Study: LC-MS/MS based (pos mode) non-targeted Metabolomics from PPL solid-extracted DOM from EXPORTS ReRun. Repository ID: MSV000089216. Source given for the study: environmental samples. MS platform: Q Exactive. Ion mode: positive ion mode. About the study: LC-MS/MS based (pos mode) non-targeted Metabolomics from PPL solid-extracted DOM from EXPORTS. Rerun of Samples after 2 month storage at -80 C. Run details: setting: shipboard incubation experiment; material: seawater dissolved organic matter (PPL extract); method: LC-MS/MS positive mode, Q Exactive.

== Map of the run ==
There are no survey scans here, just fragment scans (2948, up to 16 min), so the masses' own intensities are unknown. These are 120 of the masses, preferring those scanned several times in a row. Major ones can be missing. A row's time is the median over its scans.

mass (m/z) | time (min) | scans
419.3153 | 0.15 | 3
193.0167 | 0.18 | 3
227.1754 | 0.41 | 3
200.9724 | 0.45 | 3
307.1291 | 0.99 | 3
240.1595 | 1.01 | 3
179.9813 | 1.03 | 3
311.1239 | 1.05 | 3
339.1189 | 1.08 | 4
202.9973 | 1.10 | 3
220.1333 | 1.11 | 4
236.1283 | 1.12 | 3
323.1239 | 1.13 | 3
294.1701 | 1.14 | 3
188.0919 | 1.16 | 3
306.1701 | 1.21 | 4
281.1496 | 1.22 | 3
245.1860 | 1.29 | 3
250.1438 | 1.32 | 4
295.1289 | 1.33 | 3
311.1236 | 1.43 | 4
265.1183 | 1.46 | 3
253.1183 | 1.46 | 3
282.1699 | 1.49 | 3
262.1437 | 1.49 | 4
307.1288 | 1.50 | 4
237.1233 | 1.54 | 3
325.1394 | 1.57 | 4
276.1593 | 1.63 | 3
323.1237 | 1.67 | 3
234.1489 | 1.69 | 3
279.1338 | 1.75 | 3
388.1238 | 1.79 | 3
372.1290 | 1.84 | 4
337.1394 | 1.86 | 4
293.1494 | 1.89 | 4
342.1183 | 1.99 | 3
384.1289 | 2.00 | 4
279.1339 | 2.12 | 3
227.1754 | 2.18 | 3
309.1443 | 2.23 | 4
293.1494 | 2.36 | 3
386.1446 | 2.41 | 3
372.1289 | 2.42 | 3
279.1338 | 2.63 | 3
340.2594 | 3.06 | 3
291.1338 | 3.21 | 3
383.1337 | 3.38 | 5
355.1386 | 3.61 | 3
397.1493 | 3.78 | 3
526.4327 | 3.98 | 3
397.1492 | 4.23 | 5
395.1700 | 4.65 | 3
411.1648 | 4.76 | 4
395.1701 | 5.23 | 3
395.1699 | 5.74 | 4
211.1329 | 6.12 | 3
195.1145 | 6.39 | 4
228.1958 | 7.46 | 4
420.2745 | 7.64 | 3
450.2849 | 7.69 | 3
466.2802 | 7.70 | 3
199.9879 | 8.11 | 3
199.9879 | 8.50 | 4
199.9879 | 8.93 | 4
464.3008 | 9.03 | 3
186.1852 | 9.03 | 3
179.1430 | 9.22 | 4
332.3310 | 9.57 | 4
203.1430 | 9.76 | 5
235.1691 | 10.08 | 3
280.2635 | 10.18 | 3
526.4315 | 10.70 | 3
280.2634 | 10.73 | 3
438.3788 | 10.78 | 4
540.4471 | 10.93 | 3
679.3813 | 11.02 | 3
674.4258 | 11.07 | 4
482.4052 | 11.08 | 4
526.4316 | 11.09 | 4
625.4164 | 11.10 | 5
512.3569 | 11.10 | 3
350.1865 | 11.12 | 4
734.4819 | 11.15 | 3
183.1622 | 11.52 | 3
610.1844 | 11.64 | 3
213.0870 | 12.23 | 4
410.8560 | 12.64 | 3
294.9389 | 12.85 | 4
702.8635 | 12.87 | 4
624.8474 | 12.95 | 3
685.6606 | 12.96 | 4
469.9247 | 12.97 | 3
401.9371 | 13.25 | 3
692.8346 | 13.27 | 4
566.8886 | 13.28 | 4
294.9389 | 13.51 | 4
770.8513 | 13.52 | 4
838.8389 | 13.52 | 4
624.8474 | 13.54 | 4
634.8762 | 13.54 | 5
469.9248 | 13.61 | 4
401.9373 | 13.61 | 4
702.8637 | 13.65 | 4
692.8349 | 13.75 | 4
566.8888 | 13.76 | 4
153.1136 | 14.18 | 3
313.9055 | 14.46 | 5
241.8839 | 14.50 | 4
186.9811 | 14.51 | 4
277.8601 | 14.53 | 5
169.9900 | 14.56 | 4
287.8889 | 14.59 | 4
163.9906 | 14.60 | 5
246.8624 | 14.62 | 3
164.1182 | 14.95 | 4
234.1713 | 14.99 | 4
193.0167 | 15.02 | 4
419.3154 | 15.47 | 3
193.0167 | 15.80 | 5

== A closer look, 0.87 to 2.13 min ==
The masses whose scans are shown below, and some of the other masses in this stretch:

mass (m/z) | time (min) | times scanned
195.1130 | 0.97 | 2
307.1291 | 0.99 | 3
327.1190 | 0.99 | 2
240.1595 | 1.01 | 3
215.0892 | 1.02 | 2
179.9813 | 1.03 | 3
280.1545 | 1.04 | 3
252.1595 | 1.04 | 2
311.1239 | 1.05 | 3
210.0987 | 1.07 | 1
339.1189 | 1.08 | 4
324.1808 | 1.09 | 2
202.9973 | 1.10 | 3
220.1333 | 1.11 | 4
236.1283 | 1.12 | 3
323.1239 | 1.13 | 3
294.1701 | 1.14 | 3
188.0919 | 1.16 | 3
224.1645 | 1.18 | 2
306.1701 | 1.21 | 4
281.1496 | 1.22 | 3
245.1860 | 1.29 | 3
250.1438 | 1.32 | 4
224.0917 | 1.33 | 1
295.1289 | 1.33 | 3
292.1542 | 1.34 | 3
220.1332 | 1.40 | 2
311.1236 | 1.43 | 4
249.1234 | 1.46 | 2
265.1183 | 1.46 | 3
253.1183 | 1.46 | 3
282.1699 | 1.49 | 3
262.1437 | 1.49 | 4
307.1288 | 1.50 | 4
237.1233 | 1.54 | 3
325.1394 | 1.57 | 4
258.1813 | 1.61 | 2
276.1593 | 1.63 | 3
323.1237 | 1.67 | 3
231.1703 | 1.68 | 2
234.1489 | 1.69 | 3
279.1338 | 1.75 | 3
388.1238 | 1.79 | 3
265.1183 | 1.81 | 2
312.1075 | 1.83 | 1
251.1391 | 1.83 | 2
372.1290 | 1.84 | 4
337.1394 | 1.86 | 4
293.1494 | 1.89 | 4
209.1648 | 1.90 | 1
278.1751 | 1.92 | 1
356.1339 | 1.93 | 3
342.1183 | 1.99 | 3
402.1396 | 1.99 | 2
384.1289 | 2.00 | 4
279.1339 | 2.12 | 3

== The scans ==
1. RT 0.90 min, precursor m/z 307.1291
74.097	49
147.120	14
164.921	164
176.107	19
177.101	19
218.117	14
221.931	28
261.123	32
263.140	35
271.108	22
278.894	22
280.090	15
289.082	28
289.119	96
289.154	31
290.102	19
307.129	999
Best ion formula, uncertain: C15H19N2O5+.

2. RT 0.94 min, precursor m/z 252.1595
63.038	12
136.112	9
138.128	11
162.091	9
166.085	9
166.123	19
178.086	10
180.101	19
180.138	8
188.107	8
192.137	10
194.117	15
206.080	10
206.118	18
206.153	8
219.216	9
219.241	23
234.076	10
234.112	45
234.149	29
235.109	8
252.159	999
Best ion formula, uncertain: C14H22NO3+. Confidence 0.81.
Annotated peaks: 252.159 = C14H22NO3+ precursor; 234.149 = C14H20NO2+ (H2O lost); 206.118 = C12H16NO2+ (C2H6O lost); 194.117 = C11H16NO2+ (C3H6O lost); 188.107 = C12H14NO+; 178.086 = C10H12NO2+ (C4H10O lost); 166.123 = C10H16NO+ (C4H6O2 lost); 162.091 = C10H12NO+ (C4H10O2 lost); 138.128 = C9H16N+; 136.112 = C9H14N+

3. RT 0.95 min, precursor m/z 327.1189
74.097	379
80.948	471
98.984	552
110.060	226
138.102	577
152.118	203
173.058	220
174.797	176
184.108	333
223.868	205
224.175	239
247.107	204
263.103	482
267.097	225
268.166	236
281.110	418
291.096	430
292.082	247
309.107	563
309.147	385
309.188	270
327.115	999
Best ion formula, uncertain: C14H19N2O7+. A better scan would help confirm this.

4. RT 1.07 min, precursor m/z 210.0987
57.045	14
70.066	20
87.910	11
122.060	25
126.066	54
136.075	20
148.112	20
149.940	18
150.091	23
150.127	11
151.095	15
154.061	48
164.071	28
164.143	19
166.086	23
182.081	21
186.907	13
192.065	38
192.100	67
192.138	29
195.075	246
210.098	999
Likely formula C8H11N5O2 ([M+H]+, ion C8H12N5O2+). Confidence 0.92.
Possible structures for C8H11N5O2 [M+H]+ (probability): 8-hydroxy-6-imino-1,3,9-trimethylpurin-2-one, Cn1c(=N)c2nc(O)n(C)c2n(C)c1=O: 0.08; 2-amino-6-methoxy-7,9-dimethylpurin-8-one, COc1nc(N)nc2c1n(C)c(=O)n2C: 0.06; 8-Aminocaffeine, Cn1c(=O)c2c(nc(N)n2C)n(C)c1=O: 0.04; Cn1c(=O)c2c(nc(O)n2C)n(C)c1=N (in silico): 0.03; other: 0.79
Annotated peaks: 210.098 = C8H12N5O2+ precursor; 195.075 = C7H9N5O2+•; 192.065 = C8H8N4O2+•; 154.061 = C6H8N3O2+ (C2H4N2 lost); 126.066 = C5H8N3O+ (C3H4N2O lost); 70.066 = C4H8N+; 57.045 = C2H5N2+

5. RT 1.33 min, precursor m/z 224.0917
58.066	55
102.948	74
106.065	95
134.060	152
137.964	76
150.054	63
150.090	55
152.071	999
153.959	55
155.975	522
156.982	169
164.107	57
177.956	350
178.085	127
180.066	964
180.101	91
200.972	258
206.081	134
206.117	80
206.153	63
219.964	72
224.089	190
Ion formula C11H14NO4+; adduct and structure open. Confidence 0.98.
Annotated peaks: 206.081 = C11H12NO3+ (H2O lost); 180.066 = C9H10NO3+ (C2H4O lost); 152.071 = C8H10NO2+ (C3H4O2 lost); 134.060 = C8H8NO+ (C3H6O3 lost); 106.065 = C7H8N+; 58.066 = C3H8N+

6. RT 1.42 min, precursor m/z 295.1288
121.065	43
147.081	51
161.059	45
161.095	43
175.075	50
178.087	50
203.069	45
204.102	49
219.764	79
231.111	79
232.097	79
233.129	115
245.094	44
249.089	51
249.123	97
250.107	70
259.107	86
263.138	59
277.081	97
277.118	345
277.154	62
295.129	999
Ion formula C14H19N2O5+; adduct and structure open. Confidence 1.00.
Annotated peaks: 295.129 = C14H19N2O5+ precursor; 277.118 = C14H17N2O4+ (H2O lost); 245.094 = C13H13N2O3+; 233.129 = C13H17N2O2+ (CH2O3 lost); 232.097 = C13H14NO3+ (CH5NO2 lost); 204.102 = C12H14NO2+ (C2H5NO3 lost); 178.087 = C10H12NO2+; 147.081 = C10H11O+; 121.065 = C8H9O+

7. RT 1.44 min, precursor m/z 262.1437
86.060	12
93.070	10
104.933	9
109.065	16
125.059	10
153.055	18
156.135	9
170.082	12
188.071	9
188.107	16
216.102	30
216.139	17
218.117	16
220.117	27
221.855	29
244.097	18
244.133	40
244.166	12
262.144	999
Ion formula C15H20NO3+; adduct and structure open. Confidence 0.94.
Annotated peaks: 262.144 = C15H20NO3+ precursor; 244.133 = C15H18NO2+ (H2O lost); 216.139 = C14H18NO+ (CH2O2 lost); 216.102 = C13H14NO2+ (C2H6O lost); 188.107 = C12H14NO+ (C3H6O2 lost); 188.071 = C11H10NO2+ (C4H10O lost); 170.082 = C8H12NO3+ (C7H8 lost); 153.055 = C8H9O3+; 125.059 = C7H9O2+; 109.065 = C7H9O+; 93.070 = C7H9+; 86.060 = C4H8NO+

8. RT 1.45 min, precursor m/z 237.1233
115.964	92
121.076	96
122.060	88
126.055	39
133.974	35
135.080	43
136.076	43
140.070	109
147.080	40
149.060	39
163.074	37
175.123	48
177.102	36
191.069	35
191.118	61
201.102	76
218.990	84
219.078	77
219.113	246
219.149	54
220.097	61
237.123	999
Ion formula C12H17N2O3+; adduct and structure open. Confidence 0.99.
Annotated peaks: 237.123 = C12H17N2O3+ precursor; 220.097 = C12H14NO3+ (NH3 lost); 219.113 = C12H15N2O2+ (H2O lost); 201.102 = C12H13N2O+ (2 H2O lost); 191.118 = C11H15N2O+ (CH2O2 lost); 177.102 = C10H13N2O+ (C2H4O2 lost); 175.123 = C11H15N2+ (CH2O3 lost); 149.060 = C9H9O2+ (C3H8N2O lost); 147.080 = C10H11O+ (C2H6N2O2 lost); 140.070 = C7H10NO2+ (C5H7NO lost); 136.076 = C8H10NO+; 135.080 = C9H11O+; 126.055 = C6H8NO2+; 122.060 = C7H8NO+; 121.076 = C7H9N2+

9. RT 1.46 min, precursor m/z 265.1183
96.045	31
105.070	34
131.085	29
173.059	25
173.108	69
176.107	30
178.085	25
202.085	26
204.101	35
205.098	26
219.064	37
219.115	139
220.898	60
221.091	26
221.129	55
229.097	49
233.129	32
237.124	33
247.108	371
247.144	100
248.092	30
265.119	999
Ion formula C13H17N2O4+; adduct and structure open. Confidence 0.99.
Annotated peaks: 265.119 = C13H17N2O4+ precursor; 248.092 = C13H14NO4+ (NH3 lost); 247.108 = C13H15N2O3+ (H2O lost); 237.124 = C12H17N2O3+ (CO lost); 229.097 = C13H13N2O2+ (2 H2O lost); 221.129 = C12H17N2O2+ (CO2 lost); 205.098 = C11H13N2O2+ (C2H4O2 lost); 176.107 = C11H14NO+ (C2H3NO3 lost); 173.108 = C11H13N2+ (C2H4O4 lost); 173.059 = C11H9O2+ (C2H8N2O2 lost); 131.085 = C10H11+; 105.070 = C8H9+; 96.045 = C5H6NO+

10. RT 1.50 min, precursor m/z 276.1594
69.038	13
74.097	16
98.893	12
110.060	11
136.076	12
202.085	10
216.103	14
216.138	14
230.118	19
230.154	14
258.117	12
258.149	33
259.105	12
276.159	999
Ion formula C16H22NO3+; adduct and structure open. Confidence 0.97.
Possible structures for C16H21NO3 [M+H]+ (probability): Annotine, CC12CC34C5CCCN3CC=CC4(O)C1CC5OC2=O: 0.17; other: 0.83
Annotated peaks: 276.159 = C16H22NO3+ precursor; 258.149 = C16H20NO2+ (H2O lost); 230.154 = C15H20NO+ (CH2O2 lost); 230.118 = C14H16NO2+ (C2H6O lost); 216.138 = C14H18NO+ (C2H4O2 lost); 216.103 = C13H14NO2+ (C3H8O lost); 136.076 = C8H10NO+; 110.060 = C6H8NO+; 74.097 = C4H12N+

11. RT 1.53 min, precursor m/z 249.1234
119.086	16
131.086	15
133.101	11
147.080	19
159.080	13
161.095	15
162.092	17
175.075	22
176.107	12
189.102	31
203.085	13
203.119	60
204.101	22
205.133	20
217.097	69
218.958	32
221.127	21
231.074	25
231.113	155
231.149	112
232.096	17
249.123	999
Ion formula C13H17N2O3+; adduct and structure open. Confidence 1.00.
Annotated peaks: 249.123 = C13H17N2O3+ precursor; 231.113 = C13H15N2O2+ (H2O lost); 217.097 = C12H13N2O2+ (CH4O lost); 205.133 = C12H17N2O+ (CO2 lost); 203.119 = C12H15N2O+ (CH2O2 lost); 189.102 = C11H13N2O+ (C2H4O2 lost); 176.107 = C11H14NO+ (C2H3NO2 lost); 175.075 = C11H11O2+ (C2H6N2O lost); 162.092 = C10H12NO+ (C3H5NO2 lost); 159.080 = C11H11O+ (C2H6N2O2 lost); 147.080 = C10H11O+; 133.101 = C10H13+; 131.086 = C10H11+; 119.086 = C9H11+

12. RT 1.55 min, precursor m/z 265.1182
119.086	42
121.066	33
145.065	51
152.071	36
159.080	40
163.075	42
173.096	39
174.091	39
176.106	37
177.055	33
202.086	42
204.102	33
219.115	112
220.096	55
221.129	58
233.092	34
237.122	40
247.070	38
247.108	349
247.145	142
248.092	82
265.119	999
Ion formula C13H17N2O4+; adduct and structure open. Confidence 0.96.
Annotated peaks: 265.119 = C13H17N2O4+ precursor; 248.092 = C13H14NO4+ (NH3 lost); 247.108 = C13H15N2O3+ (H2O lost); 233.092 = C12H13N2O3+ (CH4O lost); 221.129 = C12H17N2O2+ (CO2 lost); 220.096 = C12H14NO3+ (CH3NO lost); 204.102 = C12H14NO2+ (CH3NO2 lost); 202.086 = C12H12NO2+ (CH5NO2 lost); 177.055 = C10H9O3+ (C3H8N2O lost); 176.106 = C11H14NO+ (C2H3NO3 lost); 174.091 = C11H12NO+ (C2H5NO3 lost); 173.096 = C12H13O+ (CH4N2O3 lost); 163.075 = C10H11O2+; 159.080 = C11H11O+; 152.071 = C8H10NO2+; 145.065 = C10H9O+; 121.066 = C8H9O+; 119.086 = C9H11+

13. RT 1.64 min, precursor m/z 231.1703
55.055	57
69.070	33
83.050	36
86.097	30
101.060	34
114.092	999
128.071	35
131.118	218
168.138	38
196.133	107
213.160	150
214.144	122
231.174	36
Ion formula C11H23N2O3+; adduct and structure open. Confidence 1.00.
Annotated peaks: 214.144 = C11H20NO3+ (NH3 lost); 213.160 = C11H21N2O2+ (H2O lost); 196.133 = C11H18NO2+ (H2O + NH3 lost); 131.118 = C6H15N2O+; 114.092 = C6H12NO+; 55.055 = C4H7+

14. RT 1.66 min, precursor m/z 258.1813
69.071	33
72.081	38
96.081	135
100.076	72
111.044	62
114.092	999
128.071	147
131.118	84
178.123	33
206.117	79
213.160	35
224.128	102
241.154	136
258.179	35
Likely formula C12H23N3O3 ([M+H]+, ion C12H24N3O3+). Confidence 0.97.
Possible structures for C12H23N3O3 [M+H]+ (probability): NC(=O)CCCCCNC(=O)CCCCC(N)=O (in silico): 0.18; other: 0.82
Annotated peaks: 258.179 = C12H24N3O3+ precursor; 131.118 = C6H15N2O+; 128.071 = C6H10NO2+; 114.092 = C6H12NO+; 111.044 = C6H7O2+; 100.076 = C5H10NO+; 96.081 = C6H10N+

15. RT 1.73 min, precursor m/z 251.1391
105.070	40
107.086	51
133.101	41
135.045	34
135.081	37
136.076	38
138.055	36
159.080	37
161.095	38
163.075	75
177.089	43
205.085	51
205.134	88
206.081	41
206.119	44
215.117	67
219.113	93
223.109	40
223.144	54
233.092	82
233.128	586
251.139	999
Ion formula C13H19N2O3+; adduct and structure open. Confidence 0.99.
Annotated peaks: 251.139 = C13H19N2O3+ precursor; 233.128 = C13H17N2O2+ (H2O lost); 223.144 = C12H19N2O2+ (CO lost); 219.113 = C12H15N2O2+ (CH4O lost); 215.117 = C13H15N2O+ (2 H2O lost); 206.119 = C12H16NO2+ (CH3NO lost); 206.081 = C11H12NO3+ (C2H7N lost); 205.134 = C12H17N2O+ (CH2O2 lost); 163.075 = C10H11O2+ (C3H8N2O lost); 159.080 = C11H11O+ (C2H8N2O2 lost); 138.055 = C7H8NO2+; 136.076 = C8H10NO+; 135.081 = C9H11O+; 135.045 = C8H7O2+; 133.101 = C10H13+; 107.086 = C8H11+; 105.070 = C8H9+

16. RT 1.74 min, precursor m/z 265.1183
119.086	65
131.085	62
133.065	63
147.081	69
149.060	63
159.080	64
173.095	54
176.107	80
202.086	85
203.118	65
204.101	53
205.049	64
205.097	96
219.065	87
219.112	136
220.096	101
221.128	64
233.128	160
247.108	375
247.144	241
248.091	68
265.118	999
Ion formula C13H17N2O4+; adduct and structure open. Confidence 0.99.
Annotated peaks: 265.118 = C13H17N2O4+ precursor; 247.108 = C13H15N2O3+ (H2O lost); 221.128 = C12H17N2O2+ (CO2 lost); 219.065 = C12H11O4+ (CH6N2 lost); 205.097 = C11H13N2O2+ (C2H4O2 lost); 205.049 = C11H9O4+ (C2H8N2 lost); 203.118 = C12H15N2O+ (CH2O3 lost); 202.086 = C12H12NO2+ (CH5NO2 lost); 176.107 = C11H14NO+ (C2H3NO3 lost); 159.080 = C11H11O+; 149.060 = C9H9O2+; 147.081 = C10H11O+; 133.065 = C9H9O+; 131.085 = C10H11+; 119.086 = C9H11+

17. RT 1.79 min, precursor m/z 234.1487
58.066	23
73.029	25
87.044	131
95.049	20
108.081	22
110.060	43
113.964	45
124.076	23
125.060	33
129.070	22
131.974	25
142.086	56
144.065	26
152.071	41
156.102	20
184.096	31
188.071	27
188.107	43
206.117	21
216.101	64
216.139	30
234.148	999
Ion formula C14H20NO2+; adduct and structure open. Confidence 0.95.
Annotated peaks: 234.148 = C14H20NO2+ precursor; 216.139 = C14H18NO+ (H2O lost); 188.107 = C12H14NO+ (C2H6O lost); 156.102 = C8H14NO2+ (C6H6 lost); 152.071 = C8H10NO2+ (C6H10 lost); 142.086 = C7H12NO2+ (C7H8 lost); 129.070 = C10H9+; 125.060 = C7H9O2+; 124.076 = C7H10NO+; 110.060 = C6H8NO+; 108.081 = C7H10N+; 95.049 = C6H7O+; 87.044 = C4H7O2+; 73.029 = C3H5O2+; 58.066 = C3H8N+

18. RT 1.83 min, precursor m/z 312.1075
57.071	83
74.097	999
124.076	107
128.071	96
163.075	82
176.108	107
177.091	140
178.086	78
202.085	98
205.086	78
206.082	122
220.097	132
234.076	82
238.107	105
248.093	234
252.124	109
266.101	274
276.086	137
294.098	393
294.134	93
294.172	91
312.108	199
Likely formula C14H17NO7 ([M+H]+, ion C14H18NO7+). Confidence 0.83.
Annotated peaks: 312.108 = C14H18NO7+ precursor; 294.098 = C14H16NO6+ (H2O lost); 248.093 = C13H14NO4+ (CH2O2 + H2O lost); 220.097 = C12H14NO3+ (C2H4O4 lost); 206.082 = C11H12NO3+; 205.086 = C12H13O3+; 178.086 = C10H12NO2+; 177.091 = C11H13O2+; 176.108 = C11H14NO+; 163.075 = C10H11O2+; 128.071 = C6H10NO2+; 124.076 = C7H10NO+; 74.097 = C4H12N+; 57.071 = C4H9+

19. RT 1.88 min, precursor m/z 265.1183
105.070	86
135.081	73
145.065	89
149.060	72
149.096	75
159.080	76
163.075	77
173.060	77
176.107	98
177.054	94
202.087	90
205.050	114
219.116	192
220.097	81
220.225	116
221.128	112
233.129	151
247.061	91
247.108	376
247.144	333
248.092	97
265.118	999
Ion formula C13H17N2O4+; adduct and structure open. Confidence 0.93.
Annotated peaks: 265.118 = C13H17N2O4+ precursor; 248.092 = C13H14NO4+ (NH3 lost); 247.108 = C13H15N2O3+ (H2O lost); 221.128 = C12H17N2O2+ (CO2 lost); 220.097 = C12H14NO3+ (CH3NO lost); 205.050 = C11H9O4+ (C2H8N2 lost); 202.087 = C12H12NO2+ (CH5NO2 lost); 177.054 = C10H9O3+ (C3H8N2O lost); 176.107 = C11H14NO+ (C2H3NO3 lost); 173.060 = C11H9O2+ (C2H8N2O2 lost); 163.075 = C10H11O2+; 159.080 = C11H11O+; 149.096 = C10H13O+; 149.060 = C9H9O2+; 145.065 = C10H9O+; 135.081 = C9H11O+; 105.070 = C8H9+

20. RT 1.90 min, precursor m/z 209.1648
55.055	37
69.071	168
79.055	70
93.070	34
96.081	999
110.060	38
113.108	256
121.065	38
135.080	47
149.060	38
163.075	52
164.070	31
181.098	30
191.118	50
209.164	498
Ion formula C12H21N2O+; adduct and structure open. Confidence 0.99.
Annotated peaks: 209.164 = C12H21N2O+ precursor; 135.080 = C9H11O+ (C3H10N2 lost); 113.108 = C6H13N2+ (C6H8O lost); 96.081 = C6H10N+; 79.055 = C6H7+; 69.071 = C5H9+

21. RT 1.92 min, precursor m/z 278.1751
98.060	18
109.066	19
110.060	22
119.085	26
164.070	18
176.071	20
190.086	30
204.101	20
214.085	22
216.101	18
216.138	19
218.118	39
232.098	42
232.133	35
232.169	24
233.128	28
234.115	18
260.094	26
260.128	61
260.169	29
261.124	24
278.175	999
Likely formula C16H23NO3 ([M+H]+, ion C16H24NO3+).

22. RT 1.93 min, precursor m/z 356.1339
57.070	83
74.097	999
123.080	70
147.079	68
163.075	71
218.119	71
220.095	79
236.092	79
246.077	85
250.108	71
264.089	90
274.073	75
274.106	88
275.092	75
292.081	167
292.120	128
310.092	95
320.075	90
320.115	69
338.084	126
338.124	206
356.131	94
Ion formula C16H22NO8+; adduct and structure open. Confidence 0.94.
Annotated peaks: 356.131 = C16H22NO8+ precursor; 338.124 = C16H20NO7+ (H2O lost); 320.115 = C16H18NO6+ (2 H2O lost); 310.092 = C14H16NO7+ (C2H6O lost); 275.092 = C15H15O5+; 274.073 = C14H12NO5+; 250.108 = C13H16NO4+; 246.077 = C13H12NO4+; 236.092 = C12H14NO4+; 218.119 = C13H16NO2+; 163.075 = C10H11O2+; 123.080 = C8H11O+; 74.097 = C4H12N+; 57.070 = C4H9+

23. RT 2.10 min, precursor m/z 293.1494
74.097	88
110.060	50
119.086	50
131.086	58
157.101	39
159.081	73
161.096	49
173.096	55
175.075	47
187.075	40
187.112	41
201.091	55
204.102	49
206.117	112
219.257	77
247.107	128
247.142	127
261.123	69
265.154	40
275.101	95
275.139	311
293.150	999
Ion formula C15H21N2O4+; adduct and structure open. Confidence 0.94.
Possible structures for C15H20N2O4 [M+H]+ (probability): Epiderstatin, CC1CC(C)C(O)=NC1=CC(=O)CC1CC(=O)N=C(O)C1: 0.28; other: 0.72
Annotated peaks: 293.150 = C15H21N2O4+ precursor; 275.139 = C15H19N2O3+ (H2O lost); 261.123 = C14H17N2O3+ (CH4O lost); 204.102 = C12H14NO2+ (C3H7NO2 lost); 201.091 = C13H13O2+ (C2H8N2O2 lost); 187.112 = C13H15O+; 187.075 = C12H11O2+; 175.075 = C11H11O2+; 173.096 = C12H13O+; 161.096 = C11H13O+; 159.081 = C11H11O+; 157.101 = C12H13+; 131.086 = C10H11+; 119.086 = C9H11+; 110.060 = C6H8NO+; 74.097 = C4H12N+

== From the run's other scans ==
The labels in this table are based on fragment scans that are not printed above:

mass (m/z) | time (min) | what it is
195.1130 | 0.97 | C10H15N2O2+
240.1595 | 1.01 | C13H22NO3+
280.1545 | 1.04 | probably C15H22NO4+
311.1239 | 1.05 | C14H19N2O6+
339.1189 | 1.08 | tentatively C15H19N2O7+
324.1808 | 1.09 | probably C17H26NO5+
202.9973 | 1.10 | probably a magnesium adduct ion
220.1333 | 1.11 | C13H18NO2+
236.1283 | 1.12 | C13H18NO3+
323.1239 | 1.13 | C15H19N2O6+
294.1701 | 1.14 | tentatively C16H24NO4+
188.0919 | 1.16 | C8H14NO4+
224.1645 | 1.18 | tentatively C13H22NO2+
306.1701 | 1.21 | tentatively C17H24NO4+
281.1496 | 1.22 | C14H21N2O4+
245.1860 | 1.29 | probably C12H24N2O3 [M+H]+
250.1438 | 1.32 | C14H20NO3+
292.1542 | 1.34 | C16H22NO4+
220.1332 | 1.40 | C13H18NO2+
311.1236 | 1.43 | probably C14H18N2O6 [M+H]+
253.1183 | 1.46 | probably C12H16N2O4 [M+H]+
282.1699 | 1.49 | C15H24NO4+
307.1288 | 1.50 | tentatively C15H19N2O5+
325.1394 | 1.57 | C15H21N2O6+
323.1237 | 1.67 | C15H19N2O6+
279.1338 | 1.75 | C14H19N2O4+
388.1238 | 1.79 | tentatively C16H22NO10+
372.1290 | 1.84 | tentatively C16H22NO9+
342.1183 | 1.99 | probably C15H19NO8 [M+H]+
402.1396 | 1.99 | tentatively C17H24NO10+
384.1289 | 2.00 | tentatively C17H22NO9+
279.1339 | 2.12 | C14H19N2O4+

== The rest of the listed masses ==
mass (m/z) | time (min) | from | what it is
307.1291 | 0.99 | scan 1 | tentatively C15H19N2O5+
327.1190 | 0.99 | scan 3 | tentatively C14H19N2O7+
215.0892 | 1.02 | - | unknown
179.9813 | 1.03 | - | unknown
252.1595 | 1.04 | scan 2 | tentatively C14H22NO3+
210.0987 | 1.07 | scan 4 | probably C8H11N5O2 [M+H]+
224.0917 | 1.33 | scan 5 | C11H14NO4+
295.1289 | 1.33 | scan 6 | C14H19N2O5+
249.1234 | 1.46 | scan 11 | C13H17N2O3+
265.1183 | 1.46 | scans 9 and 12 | C13H17N2O4+
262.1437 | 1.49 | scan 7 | C15H20NO3+
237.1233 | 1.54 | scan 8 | C12H17N2O3+
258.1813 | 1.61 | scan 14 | probably C12H23N3O3 [M+H]+
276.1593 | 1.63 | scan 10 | C16H22NO3+
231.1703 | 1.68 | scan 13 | C11H23N2O3+
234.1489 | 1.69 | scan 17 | C14H20NO2+
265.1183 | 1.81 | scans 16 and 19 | C13H17N2O4+
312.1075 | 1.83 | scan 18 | probably C14H17NO7 [M+H]+
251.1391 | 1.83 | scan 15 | C13H19N2O3+
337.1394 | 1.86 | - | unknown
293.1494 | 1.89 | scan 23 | C15H21N2O4+
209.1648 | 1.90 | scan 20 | C12H21N2O+
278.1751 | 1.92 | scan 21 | probably C16H23NO3 [M+H]+
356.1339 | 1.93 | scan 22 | C16H22NO8+